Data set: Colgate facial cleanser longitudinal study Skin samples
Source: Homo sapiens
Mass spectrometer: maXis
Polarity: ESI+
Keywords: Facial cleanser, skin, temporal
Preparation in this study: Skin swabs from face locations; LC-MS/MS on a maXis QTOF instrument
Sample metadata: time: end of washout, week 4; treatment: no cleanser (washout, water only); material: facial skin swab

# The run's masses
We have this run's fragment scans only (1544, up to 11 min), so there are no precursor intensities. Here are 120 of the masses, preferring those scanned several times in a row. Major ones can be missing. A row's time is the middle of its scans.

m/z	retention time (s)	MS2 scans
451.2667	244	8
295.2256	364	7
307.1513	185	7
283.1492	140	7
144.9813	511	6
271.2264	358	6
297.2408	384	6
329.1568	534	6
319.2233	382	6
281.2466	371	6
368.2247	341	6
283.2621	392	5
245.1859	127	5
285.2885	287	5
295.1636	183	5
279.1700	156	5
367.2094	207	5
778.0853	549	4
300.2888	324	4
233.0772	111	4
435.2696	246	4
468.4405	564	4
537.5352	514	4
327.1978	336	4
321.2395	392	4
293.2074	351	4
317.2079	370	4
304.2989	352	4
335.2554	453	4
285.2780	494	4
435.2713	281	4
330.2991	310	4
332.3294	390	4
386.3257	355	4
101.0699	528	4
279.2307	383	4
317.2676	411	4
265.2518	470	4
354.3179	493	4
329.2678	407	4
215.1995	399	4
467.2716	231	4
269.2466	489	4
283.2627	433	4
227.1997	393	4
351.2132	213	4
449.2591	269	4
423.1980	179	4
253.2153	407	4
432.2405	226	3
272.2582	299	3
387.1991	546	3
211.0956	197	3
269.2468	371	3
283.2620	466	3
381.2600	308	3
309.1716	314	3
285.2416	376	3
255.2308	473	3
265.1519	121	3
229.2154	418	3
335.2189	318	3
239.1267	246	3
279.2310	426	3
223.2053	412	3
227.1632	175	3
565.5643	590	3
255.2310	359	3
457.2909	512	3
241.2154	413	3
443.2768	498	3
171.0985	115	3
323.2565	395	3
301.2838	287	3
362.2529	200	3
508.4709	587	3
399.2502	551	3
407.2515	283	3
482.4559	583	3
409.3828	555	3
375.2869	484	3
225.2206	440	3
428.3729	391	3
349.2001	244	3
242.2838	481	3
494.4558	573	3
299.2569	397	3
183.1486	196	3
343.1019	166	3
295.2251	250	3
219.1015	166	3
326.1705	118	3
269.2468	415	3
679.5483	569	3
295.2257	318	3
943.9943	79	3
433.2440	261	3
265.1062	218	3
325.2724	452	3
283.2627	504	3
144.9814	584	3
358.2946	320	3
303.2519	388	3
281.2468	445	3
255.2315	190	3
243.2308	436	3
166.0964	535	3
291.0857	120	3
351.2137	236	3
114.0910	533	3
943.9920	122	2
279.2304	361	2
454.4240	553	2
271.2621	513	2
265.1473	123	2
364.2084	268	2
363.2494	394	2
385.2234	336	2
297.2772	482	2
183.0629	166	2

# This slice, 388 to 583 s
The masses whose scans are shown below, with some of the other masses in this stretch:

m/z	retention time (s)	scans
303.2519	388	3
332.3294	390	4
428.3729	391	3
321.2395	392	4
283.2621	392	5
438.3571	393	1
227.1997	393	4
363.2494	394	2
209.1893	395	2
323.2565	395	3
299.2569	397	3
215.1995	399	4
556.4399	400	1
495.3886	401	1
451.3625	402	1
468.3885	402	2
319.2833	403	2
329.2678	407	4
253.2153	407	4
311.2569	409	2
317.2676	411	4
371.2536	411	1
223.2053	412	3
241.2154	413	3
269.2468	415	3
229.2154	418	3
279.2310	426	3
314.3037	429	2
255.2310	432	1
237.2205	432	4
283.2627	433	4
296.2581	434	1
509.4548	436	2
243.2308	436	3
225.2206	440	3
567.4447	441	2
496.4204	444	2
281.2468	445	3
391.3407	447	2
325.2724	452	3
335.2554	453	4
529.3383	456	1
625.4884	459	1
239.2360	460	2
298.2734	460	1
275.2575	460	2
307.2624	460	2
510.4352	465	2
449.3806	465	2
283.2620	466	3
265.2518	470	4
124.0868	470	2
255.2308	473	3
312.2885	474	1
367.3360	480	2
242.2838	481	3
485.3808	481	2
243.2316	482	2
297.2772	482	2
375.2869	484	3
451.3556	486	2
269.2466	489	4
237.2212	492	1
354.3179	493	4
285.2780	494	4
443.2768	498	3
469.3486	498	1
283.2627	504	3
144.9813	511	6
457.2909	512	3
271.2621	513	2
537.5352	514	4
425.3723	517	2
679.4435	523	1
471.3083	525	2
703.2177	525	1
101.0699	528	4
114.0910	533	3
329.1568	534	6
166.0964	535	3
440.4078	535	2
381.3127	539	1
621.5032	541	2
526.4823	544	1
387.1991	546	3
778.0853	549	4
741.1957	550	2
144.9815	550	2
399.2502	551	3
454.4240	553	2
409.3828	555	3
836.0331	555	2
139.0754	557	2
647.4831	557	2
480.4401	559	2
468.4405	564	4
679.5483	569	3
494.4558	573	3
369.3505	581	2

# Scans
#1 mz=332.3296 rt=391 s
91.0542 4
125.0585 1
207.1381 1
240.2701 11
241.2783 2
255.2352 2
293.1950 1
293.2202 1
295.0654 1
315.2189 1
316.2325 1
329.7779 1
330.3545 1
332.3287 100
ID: [M]+ of C23H42N: Benzyl-dimethyl-tetradecylammonium, CCCCCCCCCCCCCC[N+](C)(C)Cc1ccccc1, or an isomer much like it. Confidence 1.00.
Candidates, with the chance of each:
  0.43 Benzyl-dimethyl-tetradecylammonium, CCCCCCCCCCCCCC[N+](C)(C)Cc1ccccc1 as [M]+
  0.04 N-benzyl-14-methylpentadecan-1-amine, CC(C)CCCCCCCCCCCCCNCc1ccccc1 as [M+H]+
  0.03 N-benzylhexadecan-1-amine, CCCCCCCCCCCCCCCCNCc1ccccc1 as [M+H]+
  0.50 something else
Peaks:
  m/z 91.0542 C7H7+
  m/z 240.2701 C16H34N+ (loss of C7H8)
  m/z 332.3287 precursor

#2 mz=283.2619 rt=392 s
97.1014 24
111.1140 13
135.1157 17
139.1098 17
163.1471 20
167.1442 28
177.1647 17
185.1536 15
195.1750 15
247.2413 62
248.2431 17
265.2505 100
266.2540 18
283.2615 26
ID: Composition C18H35O2+; not identified further. Confidence 1.00.
Peaks:
  m/z 97.1014 C7H13+
  m/z 135.1157 C10H15+
  m/z 167.1442 C11H19O+
  m/z 185.1536 C11H21O2+ (loss of C7H14)
  m/z 195.1750 C13H23O+ (loss of C5H12O)
  m/z 247.2413 C18H31+ (loss of 2 H2O)
  m/z 265.2505 C18H33O+ (loss of H2O)
  m/z 283.2615 precursor

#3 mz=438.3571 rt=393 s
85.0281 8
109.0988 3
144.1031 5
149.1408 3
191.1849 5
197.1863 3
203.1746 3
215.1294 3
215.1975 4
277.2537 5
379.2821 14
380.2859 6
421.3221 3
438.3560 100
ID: CAR 19:2, C26H47NO4, [M+H]+; acylcarnitine by its class-specific fragments.
Peaks:
  m/z 85.0281 C4H5O2+
  m/z 277.2537 C19H33O+
  m/z 379.2821 C23H39O4+ (loss of C3H9N)
  m/z 438.3560 precursor

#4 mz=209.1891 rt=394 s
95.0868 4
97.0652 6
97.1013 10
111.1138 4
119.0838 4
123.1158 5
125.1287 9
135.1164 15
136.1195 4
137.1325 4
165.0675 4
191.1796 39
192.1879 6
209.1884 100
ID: Composition C14H25O+; not identified further. Confidence 1.00.
Peaks:
  m/z 97.0652 C6H9O+
  m/z 97.1013 C7H13+
  m/z 123.1158 C9H15+ (loss of C5H10O)
  m/z 135.1164 C10H15+ (loss of C4H10O)
  m/z 137.1325 C10H17+ (loss of C4H8O)
  m/z 191.1796 C14H23+ (loss of H2O)
  m/z 209.1884 precursor

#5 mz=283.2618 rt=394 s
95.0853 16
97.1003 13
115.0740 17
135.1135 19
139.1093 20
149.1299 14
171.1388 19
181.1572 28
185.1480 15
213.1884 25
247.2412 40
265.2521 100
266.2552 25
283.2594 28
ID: Composition C18H35O2+; not identified further. Confidence 1.00.
Peaks:
  m/z 95.0853 C7H11+
  m/z 97.1003 C7H13+
  m/z 115.0740 C6H11O2+
  m/z 171.1388 C10H19O2+
  m/z 181.1572 C12H21O+
  m/z 247.2412 C18H31+ (loss of 2 H2O)
  m/z 265.2521 C18H33O+ (loss of H2O)
  m/z 283.2594 precursor

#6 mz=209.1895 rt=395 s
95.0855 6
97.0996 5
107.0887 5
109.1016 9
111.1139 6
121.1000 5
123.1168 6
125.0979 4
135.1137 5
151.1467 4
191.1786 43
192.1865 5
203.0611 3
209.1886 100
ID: Composition C14H25O+; not identified further. Confidence 0.99.
Peaks:
  m/z 95.0855 C7H11+
  m/z 109.1016 C8H13+
  m/z 121.1000 C9H13+ (loss of C5H12O)
  m/z 123.1168 C9H15+ (loss of C5H10O)
  m/z 151.1467 C11H19+ (loss of C3H6O)
  m/z 191.1786 C14H23+ (loss of H2O)
  m/z 209.1886 precursor

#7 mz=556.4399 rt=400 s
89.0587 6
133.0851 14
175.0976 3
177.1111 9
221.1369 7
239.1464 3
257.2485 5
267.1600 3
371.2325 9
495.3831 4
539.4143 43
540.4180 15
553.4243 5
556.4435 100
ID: Ion C28H62NO9+, likely [M+NH4]+ of C28H58O9; structure open. Confidence 0.95.
Candidates for C28H58O9 [M+NH4]+, with the chance of each:
  0.46 Octaethylene glycol monododecyl ether, CCCCCCCCCCCCOCCOCCOCCOCCOCCOCCOCCOCCO
  0.54 something else
Peaks:
  m/z 89.0587 C4H9O2+
  m/z 133.0851 C6H13O3+
  m/z 175.0976 C8H15O4+
  m/z 177.1111 C8H17O4+
  m/z 221.1369 C10H21O5+
  m/z 257.2485 C16H33O2+
  m/z 267.1600 C15H23O4+
  m/z 539.4143 C28H59O9+ (loss of NH3)
  m/z 556.4435 precursor

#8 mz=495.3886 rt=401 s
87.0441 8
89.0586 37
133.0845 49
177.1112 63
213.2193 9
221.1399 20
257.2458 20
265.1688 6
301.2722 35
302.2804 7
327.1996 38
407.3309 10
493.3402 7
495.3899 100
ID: Ion C26H55O8+, likely [M+H]+ of C26H54O8; structure open. Confidence 0.94.
Candidates for C26H54O8 [M+H]+, with the chance of each:
  0.48 Dodecylheptaglycol, CCCCCCCCCCCCOCCOCCOCCOCCOCCOCCOCCO
  0.52 something else
Peaks:
  m/z 87.0441 C4H7O2+
  m/z 89.0586 C4H9O2+
  m/z 133.0845 C6H13O3+
  m/z 177.1112 C8H17O4+
  m/z 213.2193 C14H29O+
  m/z 257.2458 C16H33O2+
  m/z 301.2722 C18H37O3+
  m/z 327.1996 C14H31O8+
  m/z 495.3899 precursor

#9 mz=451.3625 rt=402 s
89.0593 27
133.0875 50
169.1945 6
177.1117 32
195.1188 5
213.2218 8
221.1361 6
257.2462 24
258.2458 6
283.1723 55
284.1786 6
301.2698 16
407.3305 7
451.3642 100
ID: Ion C24H51O7+, likely [M+H]+ of C24H50O7; structure open. Confidence 0.96. Class: Organooxygen compounds.
Candidates for C24H50O7 [M+H]+, with the chance of each:
  0.46 Hexaethylene glycol monododecyl ether, CCCCCCCCCCCCOCCOCCOCCOCCOCCOCCO
  0.54 something else
Peaks:
  m/z 169.1945 C12H25+
  m/z 213.2218 C14H29O+
  m/z 257.2462 C16H33O2+
  m/z 283.1723 C12H27O7+
  m/z 451.3642 precursor

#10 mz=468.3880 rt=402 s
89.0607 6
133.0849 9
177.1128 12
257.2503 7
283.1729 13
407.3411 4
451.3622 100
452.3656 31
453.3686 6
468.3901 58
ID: Appears at about the same time as scan 9, and together they fit one molecule, C24H50O7, as [M+H]+ there and [M+NH4]+ here. So this ion is probably C24H54NO7+.
Peaks:
  m/z 283.1729 C12H27O7+
  m/z 451.3622 C24H51O7+ (loss of NH3)
  m/z 468.3901 precursor

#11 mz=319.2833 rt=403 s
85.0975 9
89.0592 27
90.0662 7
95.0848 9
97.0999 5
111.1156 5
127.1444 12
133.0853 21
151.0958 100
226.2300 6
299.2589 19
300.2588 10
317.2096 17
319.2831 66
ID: Ion C18H39O4+, likely [M+H]+ of C18H38O4; structure open. Confidence 0.94.
Peaks:
  m/z 95.0848 C7H11+
  m/z 97.0999 C7H13+
  m/z 111.1156 C8H15+
  m/z 151.0958 C6H15O4+
  m/z 319.2831 precursor

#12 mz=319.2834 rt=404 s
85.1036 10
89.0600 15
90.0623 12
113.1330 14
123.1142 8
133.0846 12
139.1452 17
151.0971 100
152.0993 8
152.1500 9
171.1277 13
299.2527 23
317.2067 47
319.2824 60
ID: Ion C18H39O4+, likely [M+H]+ of C18H38O4; structure open. Confidence 0.92.
Peaks:
  m/z 113.1330 C8H17+
  m/z 151.0971 C6H15O4+
  m/z 319.2824 precursor

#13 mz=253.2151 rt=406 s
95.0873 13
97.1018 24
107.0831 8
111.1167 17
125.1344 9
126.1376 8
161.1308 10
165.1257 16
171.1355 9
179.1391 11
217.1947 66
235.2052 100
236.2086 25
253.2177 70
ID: Composition C16H29O2+; not identified further. Confidence 0.99.
Peaks:
  m/z 97.1018 C7H13+
  m/z 111.1167 C8H15+
  m/z 217.1947 C16H25+ (loss of 2 H2O)
  m/z 235.2052 C16H27O+ (loss of H2O)
  m/z 253.2177 precursor

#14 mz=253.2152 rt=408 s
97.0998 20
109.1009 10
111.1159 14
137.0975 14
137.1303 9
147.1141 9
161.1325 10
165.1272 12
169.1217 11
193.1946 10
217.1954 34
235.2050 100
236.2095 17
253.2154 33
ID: Composition C16H29O2+; not identified further. Confidence 0.99.
Peaks:
  m/z 97.0998 C7H13+
  m/z 109.1009 C8H13+
  m/z 111.1159 C8H15+
  m/z 165.1272 C11H17O+ (loss of C5H12O)
  m/z 169.1217 C10H17O2+ (loss of C6H12)
  m/z 193.1946 C14H25+ (loss of C2H4O2)
  m/z 217.1954 C16H25+ (loss of 2 H2O)
  m/z 235.2050 C16H27O+ (loss of H2O)
  m/z 253.2154 precursor

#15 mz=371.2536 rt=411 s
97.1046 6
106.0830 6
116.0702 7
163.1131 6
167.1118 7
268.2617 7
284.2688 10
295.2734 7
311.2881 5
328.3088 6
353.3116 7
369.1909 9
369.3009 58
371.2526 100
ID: Best ion formula, uncertain: C22H36NaO3+. This ion alone may not settle the call.

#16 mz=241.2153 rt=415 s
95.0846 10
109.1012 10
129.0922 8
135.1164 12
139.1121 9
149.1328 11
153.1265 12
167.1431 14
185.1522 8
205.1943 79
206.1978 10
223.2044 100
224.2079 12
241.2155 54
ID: Ion C15H29O2+, likely [M+H]+ of C15H28O2; structure open. Confidence 0.95.
Peaks:
  m/z 95.0846 C7H11+
  m/z 109.1012 C8H13+
  m/z 139.1121 C9H15O+
  m/z 153.1265 C10H17O+ (loss of C5H12O)
  m/z 167.1431 C11H19O+ (loss of C4H10O)
  m/z 185.1522 C11H21O2+ (loss of C4H8)
  m/z 205.1943 C15H25+ (loss of 2 H2O)
  m/z 223.2044 C15H27O+ (loss of H2O)
  m/z 241.2155 precursor

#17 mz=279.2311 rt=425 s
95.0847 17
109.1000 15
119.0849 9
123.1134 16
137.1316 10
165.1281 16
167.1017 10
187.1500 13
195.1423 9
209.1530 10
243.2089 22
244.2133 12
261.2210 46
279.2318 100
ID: Composition C18H31O2+; not identified further. Confidence 1.00.
Peaks:
  m/z 95.0847 C7H11+
  m/z 109.1000 C8H13+
  m/z 119.0849 C9H11+
  m/z 137.1316 C10H17+
  m/z 165.1281 C11H17O+
  m/z 209.1530 C13H21O2+ (loss of C5H10)
  m/z 243.2089 C18H27+ (loss of 2 H2O)
  m/z 261.2210 C18H29O+ (loss of H2O)
  m/z 279.2318 precursor

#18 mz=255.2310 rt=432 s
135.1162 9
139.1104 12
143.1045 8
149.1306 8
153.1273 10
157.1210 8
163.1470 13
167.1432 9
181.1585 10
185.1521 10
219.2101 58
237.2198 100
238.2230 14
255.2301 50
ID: Composition C16H31O2+; not identified further. Confidence 1.00.
Peaks:
  m/z 135.1162 C10H15+
  m/z 139.1104 C9H15O+
  m/z 153.1273 C10H17O+
  m/z 157.1210 C9H17O2+ (loss of C7H14)
  m/z 167.1432 C11H19O+ (loss of C5H12O)
  m/z 181.1585 C12H21O+ (loss of C4H10O)
  m/z 185.1521 C11H21O2+ (loss of C5H10)
  m/z 219.2101 C16H27+ (loss of 2 H2O)
  m/z 237.2198 C16H29O+ (loss of H2O)
  m/z 255.2301 precursor

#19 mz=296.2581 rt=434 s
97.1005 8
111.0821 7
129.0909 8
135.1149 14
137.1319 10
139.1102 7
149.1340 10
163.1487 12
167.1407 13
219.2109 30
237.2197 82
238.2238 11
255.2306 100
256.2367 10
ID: Composition C18H34NO2+; not identified further. This ion alone may not settle the call. Confidence 0.98.
Peaks:
  m/z 97.1005 C7H13+
  m/z 129.0909 C7H13O2+
  m/z 137.1319 C10H17+
  m/z 139.1102 C9H15O+
  m/z 163.1487 C12H19+
  m/z 219.2109 C16H27+ (loss of C2H7NO2)
  m/z 237.2197 C16H29O+ (loss of C2H5NO)
  m/z 255.2306 C16H31O2+ (loss of C2H3N)

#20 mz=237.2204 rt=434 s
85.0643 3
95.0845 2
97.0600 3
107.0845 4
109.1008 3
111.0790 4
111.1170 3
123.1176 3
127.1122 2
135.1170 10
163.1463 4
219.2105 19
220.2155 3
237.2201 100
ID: Composition C16H29O+; not identified further. Confidence 1.00.
Peaks:
  m/z 85.0643 C5H9O+
  m/z 95.0845 C7H11+
  m/z 107.0845 C8H11+
  m/z 109.1008 C8H13+
  m/z 111.0790 C7H11O+
  m/z 111.1170 C8H15+
  m/z 123.1176 C9H15+
  m/z 127.1122 C8H15O+
  m/z 135.1170 C10H15+
  m/z 219.2105 C16H27+ (loss of H2O)
  m/z 237.2201 precursor

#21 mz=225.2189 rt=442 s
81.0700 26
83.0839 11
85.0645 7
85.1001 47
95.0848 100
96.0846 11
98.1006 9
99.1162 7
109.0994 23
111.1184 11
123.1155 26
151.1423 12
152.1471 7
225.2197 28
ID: Composition C15H29O+; not identified further. Confidence 1.00.
Peaks:
  m/z 81.0700 C6H9+
  m/z 85.0645 C5H9O+
  m/z 85.1001 C6H13+
  m/z 95.0848 C7H11+
  m/z 99.1162 C7H15+
  m/z 123.1155 C9H15+
  m/z 225.2197 precursor

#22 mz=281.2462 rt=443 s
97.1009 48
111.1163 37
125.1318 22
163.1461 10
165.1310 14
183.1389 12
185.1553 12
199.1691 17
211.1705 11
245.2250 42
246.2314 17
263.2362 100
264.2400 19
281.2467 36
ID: Composition C18H33O2+; not identified further. Confidence 1.00. Class: Fatty Acyls.
Peaks:
  m/z 97.1009 C7H13+
  m/z 111.1163 C8H15+
  m/z 125.1318 C9H17+
  m/z 183.1389 C11H19O2+ (loss of C7H14)
  m/z 199.1691 C12H23O2+ (loss of C6H10)
  m/z 211.1705 C13H23O2+ (loss of C5H10)
  m/z 245.2250 C18H29+ (loss of 2 H2O)
  m/z 263.2362 C18H31O+ (loss of H2O)
  m/z 281.2467 precursor

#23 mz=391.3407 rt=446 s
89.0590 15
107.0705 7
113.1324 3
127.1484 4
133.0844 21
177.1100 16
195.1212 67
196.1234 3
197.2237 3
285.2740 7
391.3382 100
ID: Ion C22H47O5+, likely [M+H]+ of C22H46O5; structure open. Confidence 0.97.
Candidates for C22H46O5 [M+H]+, with the chance of each:
  0.48 2-[2-[2-(2-tetradecoxyethoxy)ethoxy]ethoxy]ethanol, CCCCCCCCCCCCCCOCCOCCOCCOCCO
  0.52 something else
Peaks:
  m/z 107.0705 C4H11O3+
  m/z 113.1324 C8H17+
  m/z 127.1484 C9H19+
  m/z 195.1212 C8H19O5+
  m/z 391.3382 precursor

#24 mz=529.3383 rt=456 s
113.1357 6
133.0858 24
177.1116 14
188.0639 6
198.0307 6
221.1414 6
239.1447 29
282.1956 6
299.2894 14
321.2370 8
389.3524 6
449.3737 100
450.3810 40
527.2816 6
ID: Best ion formula, uncertain: C25H53O9S+. This scan alone may not settle the call. Some main peaks are unassigned, so the spectrum may be mixed.

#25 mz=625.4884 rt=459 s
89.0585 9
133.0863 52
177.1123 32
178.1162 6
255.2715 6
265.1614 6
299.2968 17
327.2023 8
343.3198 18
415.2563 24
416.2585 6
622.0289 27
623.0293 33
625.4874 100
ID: Ion C33H69O10+, likely [M+H]+ of C33H68O10; structure open. Confidence 0.94. Class: Organooxygen compounds.
Candidates for C33H68O10 [M+H]+, with the chance of each:
  0.34 CCCCCCCCCCCCCCCOCCOCCOCCOCCOCCOCCOCCOCCOCCO
  0.66 something else
Peaks:
  m/z 89.0585 C4H9O2+
  m/z 133.0863 C6H13O3+
  m/z 177.1123 C8H17O4+
  m/z 327.2023 C14H31O8+
  m/z 343.3198 C21H43O3+
  m/z 415.2563 C18H39O10+
  m/z 625.4874 precursor

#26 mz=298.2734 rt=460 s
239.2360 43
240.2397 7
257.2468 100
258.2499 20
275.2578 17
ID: Composition C18H36NO2+; not identified further. Confidence 0.95.
Peaks:
  m/z 239.2360 C16H31O+ (loss of C2H5NO)
  m/z 257.2468 C16H33O2+ (loss of C2H3N)

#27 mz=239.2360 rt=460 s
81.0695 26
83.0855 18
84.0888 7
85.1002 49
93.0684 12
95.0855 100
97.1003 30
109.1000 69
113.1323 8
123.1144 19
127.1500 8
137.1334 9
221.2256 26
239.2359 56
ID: Composition C16H31O+; not identified further. Confidence 1.00. Class: Fatty Acyls.
Peaks:
  m/z 81.0695 C6H9+
  m/z 83.0855 C6H11+
  m/z 85.1002 C6H13+
  m/z 95.0855 C7H11+
  m/z 97.1003 C7H13+
  m/z 109.1000 C8H13+
  m/z 113.1323 C8H17+
  m/z 137.1334 C10H17+
  m/z 221.2256 C16H29+ (loss of H2O)
  m/z 239.2359 precursor

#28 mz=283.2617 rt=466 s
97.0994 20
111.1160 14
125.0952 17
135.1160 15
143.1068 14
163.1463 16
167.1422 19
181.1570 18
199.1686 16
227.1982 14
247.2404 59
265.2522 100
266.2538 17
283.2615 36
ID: Composition C18H35O2+; not identified further. Confidence 1.00.
Peaks:
  m/z 111.1160 C8H15+
  m/z 125.0952 C8H13O+
  m/z 135.1160 C10H15+
  m/z 143.1068 C8H15O2+
  m/z 167.1422 C11H19O+
  m/z 181.1570 C12H21O+
  m/z 199.1686 C12H23O2+ (loss of C6H12)
  m/z 247.2404 C18H31+ (loss of 2 H2O)
  m/z 265.2522 C18H33O+ (loss of H2O)
  m/z 283.2615 precursor

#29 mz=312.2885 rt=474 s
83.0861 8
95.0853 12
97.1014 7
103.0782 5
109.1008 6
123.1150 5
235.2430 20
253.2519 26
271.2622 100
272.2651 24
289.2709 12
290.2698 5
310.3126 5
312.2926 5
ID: Composition C19H38NO2+; not identified further. Confidence 0.97.
Peaks:
  m/z 83.0861 C6H11+
  m/z 95.0853 C7H11+
  m/z 97.1014 C7H13+
  m/z 109.1008 C8H13+
  m/z 235.2430 C17H31+ (loss of C2H7NO2)
  m/z 253.2519 C17H33O+ (loss of C2H5NO)
  m/z 271.2622 C17H35O2+ (loss of C2H3N)
  m/z 312.2926 precursor

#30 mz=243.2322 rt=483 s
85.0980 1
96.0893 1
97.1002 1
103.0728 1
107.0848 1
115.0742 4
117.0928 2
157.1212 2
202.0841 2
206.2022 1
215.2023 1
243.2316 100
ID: Ion C15H31O2+, likely [M+H]+ of C15H30O2; structure open. Confidence 0.97. Class: Fatty Acyls.
Candidates for C15H30O2 [M+H]+, with the chance of each:
  0.49 Methyl tetradecanoate, CCCCCCCCCCCCCC(=O)OC
  0.06 Ethyl tridecanoate, CCCCCCCCCCCCC(=O)OCC
  0.45 something else
Peaks:
  m/z 97.1002 C7H13+
  m/z 107.0848 C8H11+
  m/z 115.0742 C6H11O2+
  m/z 157.1212 C9H17O2+ (loss of C6H14)
  m/z 243.2316 precursor

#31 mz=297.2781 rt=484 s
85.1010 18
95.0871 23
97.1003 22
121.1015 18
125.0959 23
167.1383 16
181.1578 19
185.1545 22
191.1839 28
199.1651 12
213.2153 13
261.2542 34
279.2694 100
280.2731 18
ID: Composition C19H37O2+; not identified further. Confidence 1.00.
Peaks:
  m/z 85.1010 C6H13+
  m/z 97.1003 C7H13+
  m/z 121.1015 C9H13+
  m/z 125.0959 C8H13O+
  m/z 181.1578 C12H21O+
  m/z 185.1545 C11H21O2+
  m/z 279.2694 C19H35O+ (loss of H2O)

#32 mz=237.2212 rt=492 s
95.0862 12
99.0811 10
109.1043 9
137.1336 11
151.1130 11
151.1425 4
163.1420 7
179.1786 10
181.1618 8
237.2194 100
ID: Ion C16H29O+, likely [M+H]+ of C16H28O; structure open. Confidence 0.95.
Candidates for C16H28O [M+H]+, with the chance of each:
  0.26 Isobornyl cyclohexanol, CC1C2CC(CC2C2CCCC(O)C2)C1(C)C
  0.04 3-(1,7,7-trimethyl-2-bicyclo[2.2.1]heptanyl)cyclohexan-1-ol, CC1(C)C2CCC1(C)C(C1CCCC(O)C1)C2
  0.03 4-(1,7,7-trimethyl-2-bicyclo[2.2.1]heptanyl)cyclohexan-1-ol, CC1(C)C2CCC1(C)C(C1CCC(O)CC1)C2
  0.67 something else
Peaks:
  m/z 95.0862 C7H11+
  m/z 99.0811 C6H11O+
  m/z 137.1336 C10H17+
  m/z 179.1786 C13H23+ (loss of C3H6O)
  m/z 237.2194 precursor

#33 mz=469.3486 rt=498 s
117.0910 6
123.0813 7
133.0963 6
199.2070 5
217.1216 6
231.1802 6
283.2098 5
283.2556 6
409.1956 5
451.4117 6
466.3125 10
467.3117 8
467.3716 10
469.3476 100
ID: Fragments with one fitting formula: 133.0963 C5H13N2O2+, 123.0813 C8H11O+. No formula scored well. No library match.

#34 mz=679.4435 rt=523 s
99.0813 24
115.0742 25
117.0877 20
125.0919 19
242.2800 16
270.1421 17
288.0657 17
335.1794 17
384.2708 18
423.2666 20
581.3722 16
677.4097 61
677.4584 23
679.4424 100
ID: Fragments with one fitting formula: 99.0813 C6H11O+. No formula scored well. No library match.

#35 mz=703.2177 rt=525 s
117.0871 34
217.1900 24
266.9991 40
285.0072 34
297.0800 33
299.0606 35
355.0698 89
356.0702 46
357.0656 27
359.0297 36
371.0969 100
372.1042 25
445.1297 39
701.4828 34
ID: No formula scored well. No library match.

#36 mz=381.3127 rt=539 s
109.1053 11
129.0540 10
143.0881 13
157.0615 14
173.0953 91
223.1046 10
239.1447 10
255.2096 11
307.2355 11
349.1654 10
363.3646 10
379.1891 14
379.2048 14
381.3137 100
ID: Candidate ion formulas, none certain: C22H41N2O3+ 0.09. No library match.

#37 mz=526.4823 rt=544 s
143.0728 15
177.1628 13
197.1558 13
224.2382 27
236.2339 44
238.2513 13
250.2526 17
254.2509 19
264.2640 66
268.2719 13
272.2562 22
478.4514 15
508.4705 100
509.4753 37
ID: Composition C32H64NO4+; not identified further. Confidence 0.92.
Peaks:
  m/z 177.1628 C13H21+
  m/z 224.2382 C15H30N+
  m/z 238.2513 C16H32N+
  m/z 250.2526 C17H32N+
  m/z 272.2562 C16H34NO2+
  m/z 508.4705 C32H62NO3+ (loss of H2O)

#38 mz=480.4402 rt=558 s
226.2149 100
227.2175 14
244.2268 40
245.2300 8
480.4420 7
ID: Composition C30H58NO3+; not identified further. Confidence 0.98.
Peaks:
  m/z 226.2149 C14H28NO+
  m/z 244.2268 C14H30NO2+
  m/z 480.4420 precursor

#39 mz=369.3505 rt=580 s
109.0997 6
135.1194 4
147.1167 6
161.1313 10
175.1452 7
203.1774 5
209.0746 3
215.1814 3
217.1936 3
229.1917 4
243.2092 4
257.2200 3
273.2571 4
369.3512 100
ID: Composition C27H45+; not identified further. Confidence 0.99. Class: Steroids and steroid derivatives.
Candidates for C27H46O [M+H-H2O]+, with the chance of each:
  0.10 Cholesterol, CC(C)CCCC(C)C1CCC2C3CC=C4CC(O)CCC4(C)C3CCC12C
  0.03 CC(C)CCCC(C)C1C(O)CC2C3CC=C4CCCCC4(C)C3CCC21C
  0.87 something else
Peaks:
  m/z 109.0997 C8H13+
  m/z 147.1167 C11H15+
  m/z 161.1313 C12H17+
  m/z 203.1774 C15H23+
  m/z 217.1936 C16H25+
  m/z 243.2092 C18H27+
  m/z 273.2571 C20H33+ (loss of C7H12)
  m/z 369.3512 precursor

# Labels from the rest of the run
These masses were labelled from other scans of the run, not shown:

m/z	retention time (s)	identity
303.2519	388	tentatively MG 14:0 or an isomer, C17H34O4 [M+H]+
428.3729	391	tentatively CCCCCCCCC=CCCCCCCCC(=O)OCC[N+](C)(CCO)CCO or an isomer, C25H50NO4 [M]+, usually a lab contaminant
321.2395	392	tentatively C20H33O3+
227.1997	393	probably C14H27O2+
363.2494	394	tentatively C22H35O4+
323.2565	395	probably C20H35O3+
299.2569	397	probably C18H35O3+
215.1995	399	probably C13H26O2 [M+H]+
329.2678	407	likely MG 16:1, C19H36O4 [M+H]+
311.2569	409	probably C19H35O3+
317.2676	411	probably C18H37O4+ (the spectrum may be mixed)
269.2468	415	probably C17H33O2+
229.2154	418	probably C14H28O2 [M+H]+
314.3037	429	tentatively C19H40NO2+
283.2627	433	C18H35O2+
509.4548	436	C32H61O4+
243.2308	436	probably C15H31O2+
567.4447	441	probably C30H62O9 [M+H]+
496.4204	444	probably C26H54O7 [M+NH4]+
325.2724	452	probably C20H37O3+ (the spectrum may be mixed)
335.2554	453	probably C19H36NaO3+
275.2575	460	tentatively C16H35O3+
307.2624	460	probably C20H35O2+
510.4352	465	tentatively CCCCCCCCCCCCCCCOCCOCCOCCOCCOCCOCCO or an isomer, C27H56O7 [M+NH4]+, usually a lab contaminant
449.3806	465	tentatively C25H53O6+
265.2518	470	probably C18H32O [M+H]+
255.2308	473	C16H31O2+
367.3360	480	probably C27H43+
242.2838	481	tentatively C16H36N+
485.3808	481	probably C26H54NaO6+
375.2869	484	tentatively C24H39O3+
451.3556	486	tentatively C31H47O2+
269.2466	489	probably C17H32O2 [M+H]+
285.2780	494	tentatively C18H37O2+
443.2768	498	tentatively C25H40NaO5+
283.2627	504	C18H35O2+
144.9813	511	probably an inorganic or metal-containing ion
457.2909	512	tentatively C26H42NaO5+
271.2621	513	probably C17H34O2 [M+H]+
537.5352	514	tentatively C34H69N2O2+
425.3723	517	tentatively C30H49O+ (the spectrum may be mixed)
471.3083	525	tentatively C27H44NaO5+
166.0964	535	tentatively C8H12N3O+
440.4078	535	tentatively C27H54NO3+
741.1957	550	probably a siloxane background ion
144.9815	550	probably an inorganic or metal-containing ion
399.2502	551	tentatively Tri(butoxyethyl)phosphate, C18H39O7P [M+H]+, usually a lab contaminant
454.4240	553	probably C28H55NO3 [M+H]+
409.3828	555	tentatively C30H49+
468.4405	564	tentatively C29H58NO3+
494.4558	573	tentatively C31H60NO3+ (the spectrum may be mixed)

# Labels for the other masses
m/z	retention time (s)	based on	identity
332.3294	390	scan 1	Benzyl-dimethyl-tetradecylammonium or an isomer, C23H42N [M]+, usually a lab contaminant
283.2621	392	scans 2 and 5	C18H35O2+
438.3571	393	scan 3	CAR 19:2, C26H47NO4 [M+H]+
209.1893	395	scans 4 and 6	C14H25O+
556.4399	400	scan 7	probably C28H58O9 [M+NH4]+
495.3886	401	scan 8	probably C26H54O8 [M+H]+, in a PEG-type series, so probably a contaminant
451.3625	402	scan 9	probably C24H50O7 [M+H]+, in a PEG-type series, so probably a contaminant
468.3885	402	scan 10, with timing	probably [M+NH4]+ of the molecule that gives 451.3625 (C24H50O7), in a PEG-type series, so probably a contaminant
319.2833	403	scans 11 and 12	probably C18H38O4 [M+H]+, in a PEG-type series, so probably a contaminant
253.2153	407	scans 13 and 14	C16H29O2+
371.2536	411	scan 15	tentatively C22H36NaO3+
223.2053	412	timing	probably [M+H-H2O]+ of the molecule that gives 241.2154 (C15H28O2)
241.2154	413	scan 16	probably C15H28O2 [M+H]+
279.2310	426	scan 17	C18H31O2+
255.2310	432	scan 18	C16H31O2+
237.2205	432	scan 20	C16H29O+
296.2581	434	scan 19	probably C18H34NO2+
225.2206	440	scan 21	C15H29O+
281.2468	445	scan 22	C18H33O2+
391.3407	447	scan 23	probably C22H46O5 [M+H]+
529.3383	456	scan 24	tentatively C25H53O9S+ (the spectrum may be mixed)
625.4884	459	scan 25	probably C33H68O10 [M+H]+
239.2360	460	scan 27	C16H31O+
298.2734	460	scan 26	C18H36NO2+
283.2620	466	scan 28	C18H35O2+
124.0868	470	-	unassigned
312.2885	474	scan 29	C19H38NO2+
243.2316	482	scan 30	probably C15H30O2 [M+H]+
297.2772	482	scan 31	C19H37O2+
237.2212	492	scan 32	probably C16H28O [M+H]+
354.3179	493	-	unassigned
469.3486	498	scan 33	unassigned
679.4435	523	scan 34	unassigned
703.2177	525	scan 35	unassigned
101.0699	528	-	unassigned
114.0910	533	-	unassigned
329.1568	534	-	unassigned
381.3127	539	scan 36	unassigned
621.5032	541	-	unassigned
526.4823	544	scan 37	C32H64NO4+
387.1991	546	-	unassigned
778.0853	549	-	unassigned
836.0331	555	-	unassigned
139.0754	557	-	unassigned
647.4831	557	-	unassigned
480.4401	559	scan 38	C30H58NO3+
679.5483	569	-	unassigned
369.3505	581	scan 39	C27H45+

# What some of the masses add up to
- At 402 s, 2 masses probably come from one molecule, C24H50O7, in a PEG-type series, so probably a contaminant: 451.3625 [M+H]+ and 468.3885 [M+NH4]+.
- At 413 s, 2 masses probably come from one molecule, C15H28O2: 241.2154 [M+H]+ and 223.2053 [M+H-H2O]+.